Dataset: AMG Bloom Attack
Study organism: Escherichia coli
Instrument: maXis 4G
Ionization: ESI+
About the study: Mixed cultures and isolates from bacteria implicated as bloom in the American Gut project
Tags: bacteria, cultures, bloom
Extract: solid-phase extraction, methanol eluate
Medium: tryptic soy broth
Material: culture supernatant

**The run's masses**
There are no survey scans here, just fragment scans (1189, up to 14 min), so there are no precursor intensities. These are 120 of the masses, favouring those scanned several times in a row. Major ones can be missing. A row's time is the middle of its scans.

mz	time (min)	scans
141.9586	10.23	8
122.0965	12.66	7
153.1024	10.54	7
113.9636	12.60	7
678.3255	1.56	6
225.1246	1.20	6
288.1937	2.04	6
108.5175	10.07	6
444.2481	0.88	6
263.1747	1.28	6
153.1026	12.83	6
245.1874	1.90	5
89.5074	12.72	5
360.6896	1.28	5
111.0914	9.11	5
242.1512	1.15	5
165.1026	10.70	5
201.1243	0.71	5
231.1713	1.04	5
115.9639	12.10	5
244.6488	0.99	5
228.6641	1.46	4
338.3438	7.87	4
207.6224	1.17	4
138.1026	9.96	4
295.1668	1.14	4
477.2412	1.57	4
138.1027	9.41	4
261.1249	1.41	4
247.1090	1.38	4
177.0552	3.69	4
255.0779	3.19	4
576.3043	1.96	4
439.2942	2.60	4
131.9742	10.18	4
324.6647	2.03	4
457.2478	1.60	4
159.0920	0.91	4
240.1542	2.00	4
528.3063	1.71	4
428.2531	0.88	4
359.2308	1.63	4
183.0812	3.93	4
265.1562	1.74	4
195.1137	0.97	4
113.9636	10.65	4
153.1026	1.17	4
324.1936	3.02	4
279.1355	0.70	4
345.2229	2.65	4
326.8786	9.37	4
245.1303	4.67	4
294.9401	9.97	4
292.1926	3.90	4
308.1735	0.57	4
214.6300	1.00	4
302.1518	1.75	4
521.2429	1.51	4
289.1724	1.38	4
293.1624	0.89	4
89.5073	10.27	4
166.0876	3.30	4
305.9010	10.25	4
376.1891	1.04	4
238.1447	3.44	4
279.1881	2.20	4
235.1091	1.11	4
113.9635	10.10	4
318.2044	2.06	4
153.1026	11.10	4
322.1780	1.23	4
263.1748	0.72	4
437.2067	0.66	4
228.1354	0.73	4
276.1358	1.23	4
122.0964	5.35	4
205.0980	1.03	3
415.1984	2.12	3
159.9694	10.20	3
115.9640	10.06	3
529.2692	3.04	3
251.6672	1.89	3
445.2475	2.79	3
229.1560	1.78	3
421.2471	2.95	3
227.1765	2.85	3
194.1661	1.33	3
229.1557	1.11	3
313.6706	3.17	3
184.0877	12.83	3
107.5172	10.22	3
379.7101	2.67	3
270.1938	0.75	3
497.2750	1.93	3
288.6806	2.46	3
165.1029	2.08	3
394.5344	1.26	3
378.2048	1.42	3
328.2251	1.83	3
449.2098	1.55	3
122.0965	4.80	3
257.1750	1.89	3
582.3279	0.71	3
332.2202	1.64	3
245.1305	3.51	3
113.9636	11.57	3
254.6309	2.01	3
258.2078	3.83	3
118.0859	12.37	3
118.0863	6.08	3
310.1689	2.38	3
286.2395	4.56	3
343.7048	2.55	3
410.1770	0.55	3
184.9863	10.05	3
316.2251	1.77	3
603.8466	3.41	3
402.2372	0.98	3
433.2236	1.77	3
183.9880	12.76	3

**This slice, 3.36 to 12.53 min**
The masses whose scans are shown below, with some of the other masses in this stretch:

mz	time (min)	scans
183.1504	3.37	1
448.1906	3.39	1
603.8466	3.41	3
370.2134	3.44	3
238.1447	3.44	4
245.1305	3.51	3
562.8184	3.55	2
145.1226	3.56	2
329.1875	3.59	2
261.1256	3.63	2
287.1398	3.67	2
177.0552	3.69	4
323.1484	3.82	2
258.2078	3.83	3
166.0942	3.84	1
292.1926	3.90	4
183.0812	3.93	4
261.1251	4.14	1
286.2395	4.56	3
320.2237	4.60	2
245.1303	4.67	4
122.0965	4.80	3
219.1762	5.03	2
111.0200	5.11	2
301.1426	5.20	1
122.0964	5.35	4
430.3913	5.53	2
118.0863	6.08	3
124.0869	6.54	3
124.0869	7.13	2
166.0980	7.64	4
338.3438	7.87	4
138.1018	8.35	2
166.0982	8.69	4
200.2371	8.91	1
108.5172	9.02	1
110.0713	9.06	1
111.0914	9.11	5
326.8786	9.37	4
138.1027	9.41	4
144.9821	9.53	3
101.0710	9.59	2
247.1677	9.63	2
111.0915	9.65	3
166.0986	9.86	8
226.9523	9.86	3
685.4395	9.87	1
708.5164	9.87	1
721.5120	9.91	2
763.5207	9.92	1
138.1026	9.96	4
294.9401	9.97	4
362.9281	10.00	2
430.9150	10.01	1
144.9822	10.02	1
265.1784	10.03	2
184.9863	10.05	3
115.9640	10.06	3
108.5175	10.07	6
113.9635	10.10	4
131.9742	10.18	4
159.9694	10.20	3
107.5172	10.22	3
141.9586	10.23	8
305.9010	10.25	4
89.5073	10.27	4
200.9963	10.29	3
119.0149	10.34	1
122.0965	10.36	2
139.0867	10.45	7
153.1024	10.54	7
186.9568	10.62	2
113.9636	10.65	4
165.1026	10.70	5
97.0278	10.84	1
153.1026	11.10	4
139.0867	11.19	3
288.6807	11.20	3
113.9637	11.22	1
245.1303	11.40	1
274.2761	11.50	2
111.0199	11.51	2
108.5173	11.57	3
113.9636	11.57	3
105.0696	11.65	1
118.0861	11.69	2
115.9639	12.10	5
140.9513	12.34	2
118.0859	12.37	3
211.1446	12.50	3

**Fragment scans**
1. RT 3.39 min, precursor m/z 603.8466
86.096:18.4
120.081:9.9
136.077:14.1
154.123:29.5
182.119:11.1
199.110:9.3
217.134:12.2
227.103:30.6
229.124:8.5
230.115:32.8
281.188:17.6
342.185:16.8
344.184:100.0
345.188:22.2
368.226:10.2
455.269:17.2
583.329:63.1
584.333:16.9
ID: Low-mass fragments fit 120.081 C8H10N+, 86.096 C5H12N+. Often a marker: 86.096 (leucine or isoleucine immonium); isomers are possible.

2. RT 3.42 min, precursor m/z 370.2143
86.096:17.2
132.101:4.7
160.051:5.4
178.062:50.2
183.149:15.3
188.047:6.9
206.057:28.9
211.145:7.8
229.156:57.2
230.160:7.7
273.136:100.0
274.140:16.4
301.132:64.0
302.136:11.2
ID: Tentative composition C21H28N3O3+. Another ion of the same compound would help confirm this.

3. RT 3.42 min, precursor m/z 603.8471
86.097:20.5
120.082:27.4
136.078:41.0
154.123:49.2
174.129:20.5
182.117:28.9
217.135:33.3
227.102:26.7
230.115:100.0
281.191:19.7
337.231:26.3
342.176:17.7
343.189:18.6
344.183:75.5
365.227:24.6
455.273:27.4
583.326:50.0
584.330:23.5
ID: Low-mass fragments fit 86.097 C5H12N+. Often a marker: 86.097 (leucine or isoleucine immonium); isomers are possible.

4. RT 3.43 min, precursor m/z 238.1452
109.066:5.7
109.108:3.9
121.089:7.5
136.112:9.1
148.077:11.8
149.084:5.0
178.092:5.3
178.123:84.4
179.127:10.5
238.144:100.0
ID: Assigned ions: 178.123 C11H16NO+, 148.077 C9H10NO+. Likely formula C13H19NO3 ([M+H]+, ion C13H20NO3+).

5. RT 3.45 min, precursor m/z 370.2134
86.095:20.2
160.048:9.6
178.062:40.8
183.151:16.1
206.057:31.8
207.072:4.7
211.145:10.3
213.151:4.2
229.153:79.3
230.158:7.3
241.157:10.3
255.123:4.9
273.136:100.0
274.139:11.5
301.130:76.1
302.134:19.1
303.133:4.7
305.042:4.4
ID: Tentative composition C21H28N3O3+. Another ion of the same compound would help confirm this.

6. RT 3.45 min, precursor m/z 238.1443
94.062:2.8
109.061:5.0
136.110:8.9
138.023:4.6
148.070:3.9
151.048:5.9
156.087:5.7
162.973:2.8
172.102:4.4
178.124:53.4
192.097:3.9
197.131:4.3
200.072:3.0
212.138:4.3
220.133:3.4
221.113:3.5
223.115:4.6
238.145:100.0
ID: Likely formula C13H19NO3 ([M+H]+, ion C13H20NO3+).

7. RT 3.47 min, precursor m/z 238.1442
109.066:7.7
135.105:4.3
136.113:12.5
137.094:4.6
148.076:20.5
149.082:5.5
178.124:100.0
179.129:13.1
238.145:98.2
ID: Assigned product ions: 178.124 C11H16NO+, 148.076 C9H10NO+, 136.113 C9H14N+, 109.066 C7H9O+. Likely formula C13H19NO3 ([M+H]+, ion C13H20NO3+).

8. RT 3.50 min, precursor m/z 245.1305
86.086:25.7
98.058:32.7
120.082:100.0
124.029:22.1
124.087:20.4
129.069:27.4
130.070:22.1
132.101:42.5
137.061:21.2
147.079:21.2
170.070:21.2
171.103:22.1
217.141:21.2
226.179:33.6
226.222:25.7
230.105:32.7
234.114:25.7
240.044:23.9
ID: Ion formula C14H17N2O2+; adduct and structure open. This scan alone may not settle the call.

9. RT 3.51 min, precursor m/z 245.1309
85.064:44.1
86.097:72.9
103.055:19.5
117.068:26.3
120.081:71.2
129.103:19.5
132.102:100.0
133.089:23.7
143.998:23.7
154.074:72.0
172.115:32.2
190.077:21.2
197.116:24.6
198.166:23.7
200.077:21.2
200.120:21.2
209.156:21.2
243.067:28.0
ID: Candidate ion formulas, none certain: C11H21N2O2S+, score 0.10; C14H17N2O2+, score 0.10. Low-mass fragments fit 120.081 C8H10N+, 103.055 C8H7+, 86.097 C5H12N+. Often a marker: 120.081 (phenylalanine immonium), 86.097 (leucine or isoleucine immonium); isomers are possible.

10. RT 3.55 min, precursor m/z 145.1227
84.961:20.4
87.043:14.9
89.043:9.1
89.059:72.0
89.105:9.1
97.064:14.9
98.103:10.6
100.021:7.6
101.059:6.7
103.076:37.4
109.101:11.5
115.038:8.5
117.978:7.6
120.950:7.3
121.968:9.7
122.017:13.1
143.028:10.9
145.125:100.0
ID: Candidate ion formulas, none certain: C8H17O2+, score 0.66. If right, neutral C8H16O2, [M+H]+. Mass differences fit 2 H2O to 109.101, C3H6 to 103.076, C4H8 to 89.059. Low-mass fragments fit 89.059 C4H9O2+, 87.043 C4H7O2+. Often a marker: 89.059 (polyethylene glycol unit); isomers are possible.

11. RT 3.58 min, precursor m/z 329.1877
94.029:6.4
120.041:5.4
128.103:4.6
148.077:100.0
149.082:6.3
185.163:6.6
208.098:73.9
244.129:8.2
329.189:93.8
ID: Tentative composition C19H25N2O3+.

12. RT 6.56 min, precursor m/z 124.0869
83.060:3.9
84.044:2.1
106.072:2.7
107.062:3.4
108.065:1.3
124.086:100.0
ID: Ion formula C6H10N3+; adduct and structure open.

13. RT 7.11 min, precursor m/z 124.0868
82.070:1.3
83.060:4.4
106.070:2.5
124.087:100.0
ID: Ion formula C6H10N3+; adduct and structure open.

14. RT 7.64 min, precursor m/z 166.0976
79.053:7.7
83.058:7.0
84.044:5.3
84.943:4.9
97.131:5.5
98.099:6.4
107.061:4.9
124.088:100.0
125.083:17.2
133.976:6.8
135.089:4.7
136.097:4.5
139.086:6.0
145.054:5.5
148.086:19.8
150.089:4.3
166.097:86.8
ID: Likely formula C8H11N3O ([M+H]+, ion C8H12N3O+).

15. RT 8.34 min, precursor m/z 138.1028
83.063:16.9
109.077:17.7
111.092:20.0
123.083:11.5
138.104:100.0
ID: Fragments: 111.092 C6H11N2+, 109.077 C6H9N2+. Likely formula C7H11N3 ([M+H]+, ion C7H12N3+).
Chance of each structure for C7H11N3 [M+H]+: 2,4-diethyl-1,3,5-triazine, CCc1ncnc(CC)n1: 37%; 1,6-diazabicyclo[3.2.1]octane-2-carbonitrile, N#CC1CCC2CN1CN2: 8%; 2-ethyl-3-methyl-1,3,5-triazepine, CCC1=NC=CN=CN1C: 6%; 2-ethyl-N-methylpyrimidin-5-amine, CCc1ncc(NC)cn1: 3%; other: 46%

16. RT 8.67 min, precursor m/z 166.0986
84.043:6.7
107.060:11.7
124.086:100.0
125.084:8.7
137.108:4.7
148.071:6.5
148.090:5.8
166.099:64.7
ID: Likely formula C8H11N3O ([M+H]+, ion C8H12N3O+).
Chance of each structure for C8H11N3O [M+H]+: N-(4,6-dimethylpyrimidin-2-yl)acetamide, CC(=O)Nc1nc(C)cc(C)n1: 5%; N-(2,5-dimethylpyrimidin-4-yl)acetamide, CC(=O)Nc1nc(C)ncc1C (in silico): 5%; other: 90%

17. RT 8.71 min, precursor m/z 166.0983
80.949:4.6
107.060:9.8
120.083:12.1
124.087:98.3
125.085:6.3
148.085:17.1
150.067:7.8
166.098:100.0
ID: Fragment formulas: 150.067 C7H8N3O+, 124.087 C6H10N3+, 107.060 C6H7N2+. Likely formula C8H11N3O ([M+H]+, ion C8H12N3O+).
Chance of each structure for C8H11N3O [M+H]+: N-(4,6-dimethylpyrimidin-2-yl)acetamide, CC(=O)Nc1nc(C)cc(C)n1: 5%; N-(2,5-dimethylpyrimidin-4-yl)acetamide, CC(=O)Nc1nc(C)ncc1C (in silico): 5%; other: 90%

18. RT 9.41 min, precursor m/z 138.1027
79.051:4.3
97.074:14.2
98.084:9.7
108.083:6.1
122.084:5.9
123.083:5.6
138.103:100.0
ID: Ion formula C7H12N3+; adduct and structure open.

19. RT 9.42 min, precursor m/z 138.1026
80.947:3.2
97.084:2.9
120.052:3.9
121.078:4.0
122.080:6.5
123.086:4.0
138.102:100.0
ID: Tentative composition C7H12N3+. This scan alone may not settle the call.

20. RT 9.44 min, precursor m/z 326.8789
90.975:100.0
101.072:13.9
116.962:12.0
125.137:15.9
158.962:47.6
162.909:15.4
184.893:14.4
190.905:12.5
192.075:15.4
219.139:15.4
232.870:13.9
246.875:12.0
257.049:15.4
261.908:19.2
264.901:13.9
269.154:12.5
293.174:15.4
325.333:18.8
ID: Probably not a sample metabolite as such: salt cluster ion, C2H6O6Cl2Na4K+. This scan alone may not settle the call.

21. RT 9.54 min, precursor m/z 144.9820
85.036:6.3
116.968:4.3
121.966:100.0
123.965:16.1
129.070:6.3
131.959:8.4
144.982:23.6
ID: Likely inorganic or metal-containing ion.

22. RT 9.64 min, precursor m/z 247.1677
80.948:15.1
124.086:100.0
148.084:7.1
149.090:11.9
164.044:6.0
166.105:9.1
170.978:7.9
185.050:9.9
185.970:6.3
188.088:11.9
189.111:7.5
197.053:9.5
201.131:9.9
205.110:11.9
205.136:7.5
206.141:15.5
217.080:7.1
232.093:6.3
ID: Tentative composition C12H19N6+. This scan alone may not settle the call.

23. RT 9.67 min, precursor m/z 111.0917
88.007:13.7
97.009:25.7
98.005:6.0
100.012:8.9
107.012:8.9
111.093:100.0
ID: Tentative composition C6H11N2+. This scan alone may not settle the call.

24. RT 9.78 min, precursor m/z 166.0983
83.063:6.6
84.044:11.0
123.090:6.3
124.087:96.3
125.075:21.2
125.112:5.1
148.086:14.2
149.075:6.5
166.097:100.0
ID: Fragment formulas: 148.086 C8H10N3+, 124.087 C6H10N3+, 123.090 C7H11N2+, 84.044 C4H6NO+. Likely formula C8H11N3O ([M+H]+, ion C8H12N3O+).
Chance of each structure for C8H11N3O [M+H]+: N-(2,4-diaminophenyl)acetamide, CC(=O)Nc1ccc(N)cc1N: 6%; CC(=O)Nc1ccc(C)c(N)n1 (in silico): 5%; CC(=O)Nc1nc(N)ccc1C (in silico): 4%; CC(=O)Nc1cc(C)cc(N)n1 (in silico): 4%; other: 81%

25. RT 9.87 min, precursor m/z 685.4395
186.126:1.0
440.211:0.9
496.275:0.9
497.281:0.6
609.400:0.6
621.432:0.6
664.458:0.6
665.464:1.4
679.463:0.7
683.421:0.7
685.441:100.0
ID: Tentative composition C42H63NaO4P+. Another ion of the same compound would help confirm this.

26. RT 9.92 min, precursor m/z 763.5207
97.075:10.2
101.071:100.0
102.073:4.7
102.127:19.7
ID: Low-mass fragments fit 102.127 C6H16N+, 101.071 C4H9N2O+.

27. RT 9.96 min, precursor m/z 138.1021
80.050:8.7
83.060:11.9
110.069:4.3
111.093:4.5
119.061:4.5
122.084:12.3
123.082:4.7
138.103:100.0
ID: Assigned ions: 83.060 C4H7N2+, 80.050 C5H6N+. Likely formula C7H11N3 ([M+H]+, ion C7H12N3+).
Chance of each structure for C7H11N3 [M+H]+: N-ethyl-N-methylpyrimidin-4-amine, CCN(C)c1ccncn1: 11%; 2,4-diethyl-1,3,5-triazine, CCc1ncnc(CC)n1: 6%; other: 83%

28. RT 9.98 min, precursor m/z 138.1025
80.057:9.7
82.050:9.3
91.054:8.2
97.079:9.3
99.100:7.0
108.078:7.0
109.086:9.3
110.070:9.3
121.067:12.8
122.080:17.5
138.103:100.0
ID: Tentative composition C7H12N3+. This scan alone may not settle the call.

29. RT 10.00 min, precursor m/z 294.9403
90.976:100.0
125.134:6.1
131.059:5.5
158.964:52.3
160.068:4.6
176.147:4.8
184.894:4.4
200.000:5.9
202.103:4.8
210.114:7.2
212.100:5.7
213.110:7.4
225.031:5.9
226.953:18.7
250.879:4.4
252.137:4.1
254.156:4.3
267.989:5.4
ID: Likely salt cluster ion.

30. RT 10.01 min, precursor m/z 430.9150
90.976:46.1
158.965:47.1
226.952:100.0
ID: Likely salt cluster ion.

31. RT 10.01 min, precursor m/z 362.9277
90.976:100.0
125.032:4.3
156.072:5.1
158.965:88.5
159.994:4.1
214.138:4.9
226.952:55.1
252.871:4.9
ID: Likely salt cluster ion.

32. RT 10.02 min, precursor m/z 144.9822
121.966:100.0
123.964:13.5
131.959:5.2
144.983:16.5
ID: Likely inorganic or metal-containing ion.

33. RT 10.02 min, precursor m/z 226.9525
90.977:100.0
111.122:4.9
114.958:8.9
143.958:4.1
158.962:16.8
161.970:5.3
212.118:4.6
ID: Likely salt cluster ion. This scan alone may not settle the call.

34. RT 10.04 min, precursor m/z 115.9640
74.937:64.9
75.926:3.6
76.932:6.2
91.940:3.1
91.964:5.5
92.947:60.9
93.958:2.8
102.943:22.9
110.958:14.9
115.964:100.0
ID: Likely inorganic or metal-containing ion.

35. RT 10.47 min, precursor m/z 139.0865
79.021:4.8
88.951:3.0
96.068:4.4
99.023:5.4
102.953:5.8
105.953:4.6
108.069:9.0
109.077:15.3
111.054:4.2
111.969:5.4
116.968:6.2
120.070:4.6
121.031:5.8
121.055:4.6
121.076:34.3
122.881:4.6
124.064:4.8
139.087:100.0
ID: Likely formula C7H10N2O ([M+H]+, ion C7H11N2O+).
Chance of each structure for C7H10N2O [M+H]+: 4-(1H-imidazol-2-yl)but-3-en-1-ol, OCCC=Cc1ncc[nH]1: 17%; (pyridin-2-ylmethylamino)methanol, OCNCc1ccccn1: 5%; other: 78%

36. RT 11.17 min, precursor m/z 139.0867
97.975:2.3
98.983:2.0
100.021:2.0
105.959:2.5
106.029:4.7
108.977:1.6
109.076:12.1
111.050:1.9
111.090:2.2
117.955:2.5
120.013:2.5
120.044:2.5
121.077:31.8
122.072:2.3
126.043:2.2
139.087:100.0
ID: Fragment formulas: 121.077 C7H9N2+, 111.090 C6H11N2+, 109.076 C6H9N2+. Likely formula C7H10N2O ([M+H]+, ion C7H11N2O+).
Chance of each structure for C7H10N2O [M+H]+: (5-ethenyl-1-methylimidazol-2-yl)methanol, C=Cc1cnc(CO)n1C: 14%; [2-(methylamino)-3-pyridinyl]methanol, CNc1ncccc1CO: 11%; 3-(1-methylimidazol-2-yl)prop-2-en-1-ol, Cn1ccnc1C=CCO: 8%; other: 67%

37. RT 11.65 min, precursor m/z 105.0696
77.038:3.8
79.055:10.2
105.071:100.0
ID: Assigned product ions: 79.055 C6H7+, 77.038 C6H5+. Ion formula C8H9+; adduct and structure open.
Chance of each structure for C8H10O [M+H-H2O]+: 1-Phenylethanol, CC(O)c1ccccc1: 14%; 3-methylbenzyl alcohol, Cc1cccc(CO)c1: 6%; 4-Methylbenzyl alcohol, Cc1ccc(CO)cc1: 4%; other: 76%

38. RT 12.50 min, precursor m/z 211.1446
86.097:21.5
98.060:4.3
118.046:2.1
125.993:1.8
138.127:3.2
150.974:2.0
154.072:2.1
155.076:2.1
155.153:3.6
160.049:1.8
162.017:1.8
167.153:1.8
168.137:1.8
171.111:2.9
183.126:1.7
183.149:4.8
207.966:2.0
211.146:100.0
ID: Ion formula C11H19N2O2+; adduct and structure open.
Chance of each structure for C11H18N2O2 [M+H]+: Cyclo(proline-leucine), CC(C)CC1NC(=O)C2CCCN2C1=O: 8%; CCCCC1NC(=O)C2CCCN2C1=O: 3%; other: 89%

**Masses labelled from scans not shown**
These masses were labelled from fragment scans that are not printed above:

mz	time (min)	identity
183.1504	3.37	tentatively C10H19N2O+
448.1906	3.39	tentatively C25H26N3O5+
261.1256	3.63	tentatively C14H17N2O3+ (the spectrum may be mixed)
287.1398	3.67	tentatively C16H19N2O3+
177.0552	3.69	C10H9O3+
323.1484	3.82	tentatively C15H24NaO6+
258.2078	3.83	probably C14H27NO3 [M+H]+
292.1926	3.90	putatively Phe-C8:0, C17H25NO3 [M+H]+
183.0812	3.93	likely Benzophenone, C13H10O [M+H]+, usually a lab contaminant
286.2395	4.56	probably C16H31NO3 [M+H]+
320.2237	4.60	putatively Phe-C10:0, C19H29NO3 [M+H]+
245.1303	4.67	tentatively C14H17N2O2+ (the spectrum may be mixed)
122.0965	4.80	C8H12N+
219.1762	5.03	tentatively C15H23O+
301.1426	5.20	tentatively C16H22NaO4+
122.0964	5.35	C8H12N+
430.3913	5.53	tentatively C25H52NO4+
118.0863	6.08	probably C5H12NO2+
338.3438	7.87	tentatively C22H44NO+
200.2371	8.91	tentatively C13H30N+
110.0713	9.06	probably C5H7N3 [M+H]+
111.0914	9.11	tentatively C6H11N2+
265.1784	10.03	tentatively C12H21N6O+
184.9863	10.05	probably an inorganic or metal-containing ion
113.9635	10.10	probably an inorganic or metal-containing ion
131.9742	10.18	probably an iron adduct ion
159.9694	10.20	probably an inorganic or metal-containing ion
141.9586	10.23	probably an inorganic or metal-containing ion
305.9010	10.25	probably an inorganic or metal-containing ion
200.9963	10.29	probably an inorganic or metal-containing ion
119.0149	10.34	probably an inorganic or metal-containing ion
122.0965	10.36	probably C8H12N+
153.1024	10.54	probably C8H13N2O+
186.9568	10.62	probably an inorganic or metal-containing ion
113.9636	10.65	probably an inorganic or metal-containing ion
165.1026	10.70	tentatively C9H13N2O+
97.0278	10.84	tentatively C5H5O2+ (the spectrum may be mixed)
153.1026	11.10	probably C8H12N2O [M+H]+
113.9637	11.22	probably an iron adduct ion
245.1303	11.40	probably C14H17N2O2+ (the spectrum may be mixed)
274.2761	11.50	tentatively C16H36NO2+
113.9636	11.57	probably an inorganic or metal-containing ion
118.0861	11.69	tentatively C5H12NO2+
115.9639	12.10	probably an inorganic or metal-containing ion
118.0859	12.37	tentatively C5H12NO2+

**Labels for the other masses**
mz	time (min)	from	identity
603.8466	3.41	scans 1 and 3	no label
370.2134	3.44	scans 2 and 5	tentatively C21H28N3O3+
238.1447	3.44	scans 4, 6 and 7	probably C13H19NO3 [M+H]+
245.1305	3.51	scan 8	probably C14H17N2O2+
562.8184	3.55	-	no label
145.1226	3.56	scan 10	no label
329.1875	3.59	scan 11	tentatively C19H25N2O3+
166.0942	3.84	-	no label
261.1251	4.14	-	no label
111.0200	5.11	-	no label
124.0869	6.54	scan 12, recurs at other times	C6H10N3+ (perhaps background, or a peak's tail)
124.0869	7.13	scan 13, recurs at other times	C6H10N3+ (perhaps background, or a peak's tail)
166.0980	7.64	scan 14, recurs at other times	probably C8H11N3O [M+H]+ (perhaps background, or a peak's tail)
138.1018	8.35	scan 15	probably C7H11N3 [M+H]+
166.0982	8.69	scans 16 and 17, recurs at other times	probably C8H11N3O [M+H]+ (perhaps background, or a peak's tail)
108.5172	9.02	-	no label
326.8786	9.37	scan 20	probably a salt cluster ion
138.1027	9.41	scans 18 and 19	C7H12N3+
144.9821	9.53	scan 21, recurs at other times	probably an inorganic or metal-containing ion (perhaps background, or a peak's tail)
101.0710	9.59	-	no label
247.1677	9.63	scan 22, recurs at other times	tentatively C12H19N6+ (perhaps background, or a peak's tail)
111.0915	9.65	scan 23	tentatively C6H11N2+
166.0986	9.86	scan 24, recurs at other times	probably C8H11N3O [M+H]+ (perhaps background, or a peak's tail)
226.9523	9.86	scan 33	probably a salt cluster ion
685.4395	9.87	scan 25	tentatively C42H63NaO4P+
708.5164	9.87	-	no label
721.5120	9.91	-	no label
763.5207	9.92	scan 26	no label
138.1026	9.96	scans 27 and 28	probably C7H11N3 [M+H]+
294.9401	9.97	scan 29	probably a salt cluster ion
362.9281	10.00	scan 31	probably a salt cluster ion
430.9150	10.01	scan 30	probably a salt cluster ion
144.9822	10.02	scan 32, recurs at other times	probably an inorganic or metal-containing ion (perhaps background, or a peak's tail)
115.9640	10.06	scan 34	probably an inorganic or metal-containing ion
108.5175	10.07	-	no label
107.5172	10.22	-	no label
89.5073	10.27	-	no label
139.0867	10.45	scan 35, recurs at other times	probably C7H10N2O [M+H]+ (perhaps background, or a peak's tail)
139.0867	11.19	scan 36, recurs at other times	probably C7H10N2O [M+H]+ (perhaps background, or a peak's tail)
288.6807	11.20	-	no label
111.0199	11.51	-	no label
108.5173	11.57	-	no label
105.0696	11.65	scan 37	C8H9+
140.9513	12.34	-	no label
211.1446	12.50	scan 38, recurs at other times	C11H19N2O2+ (perhaps background, or a peak's tail)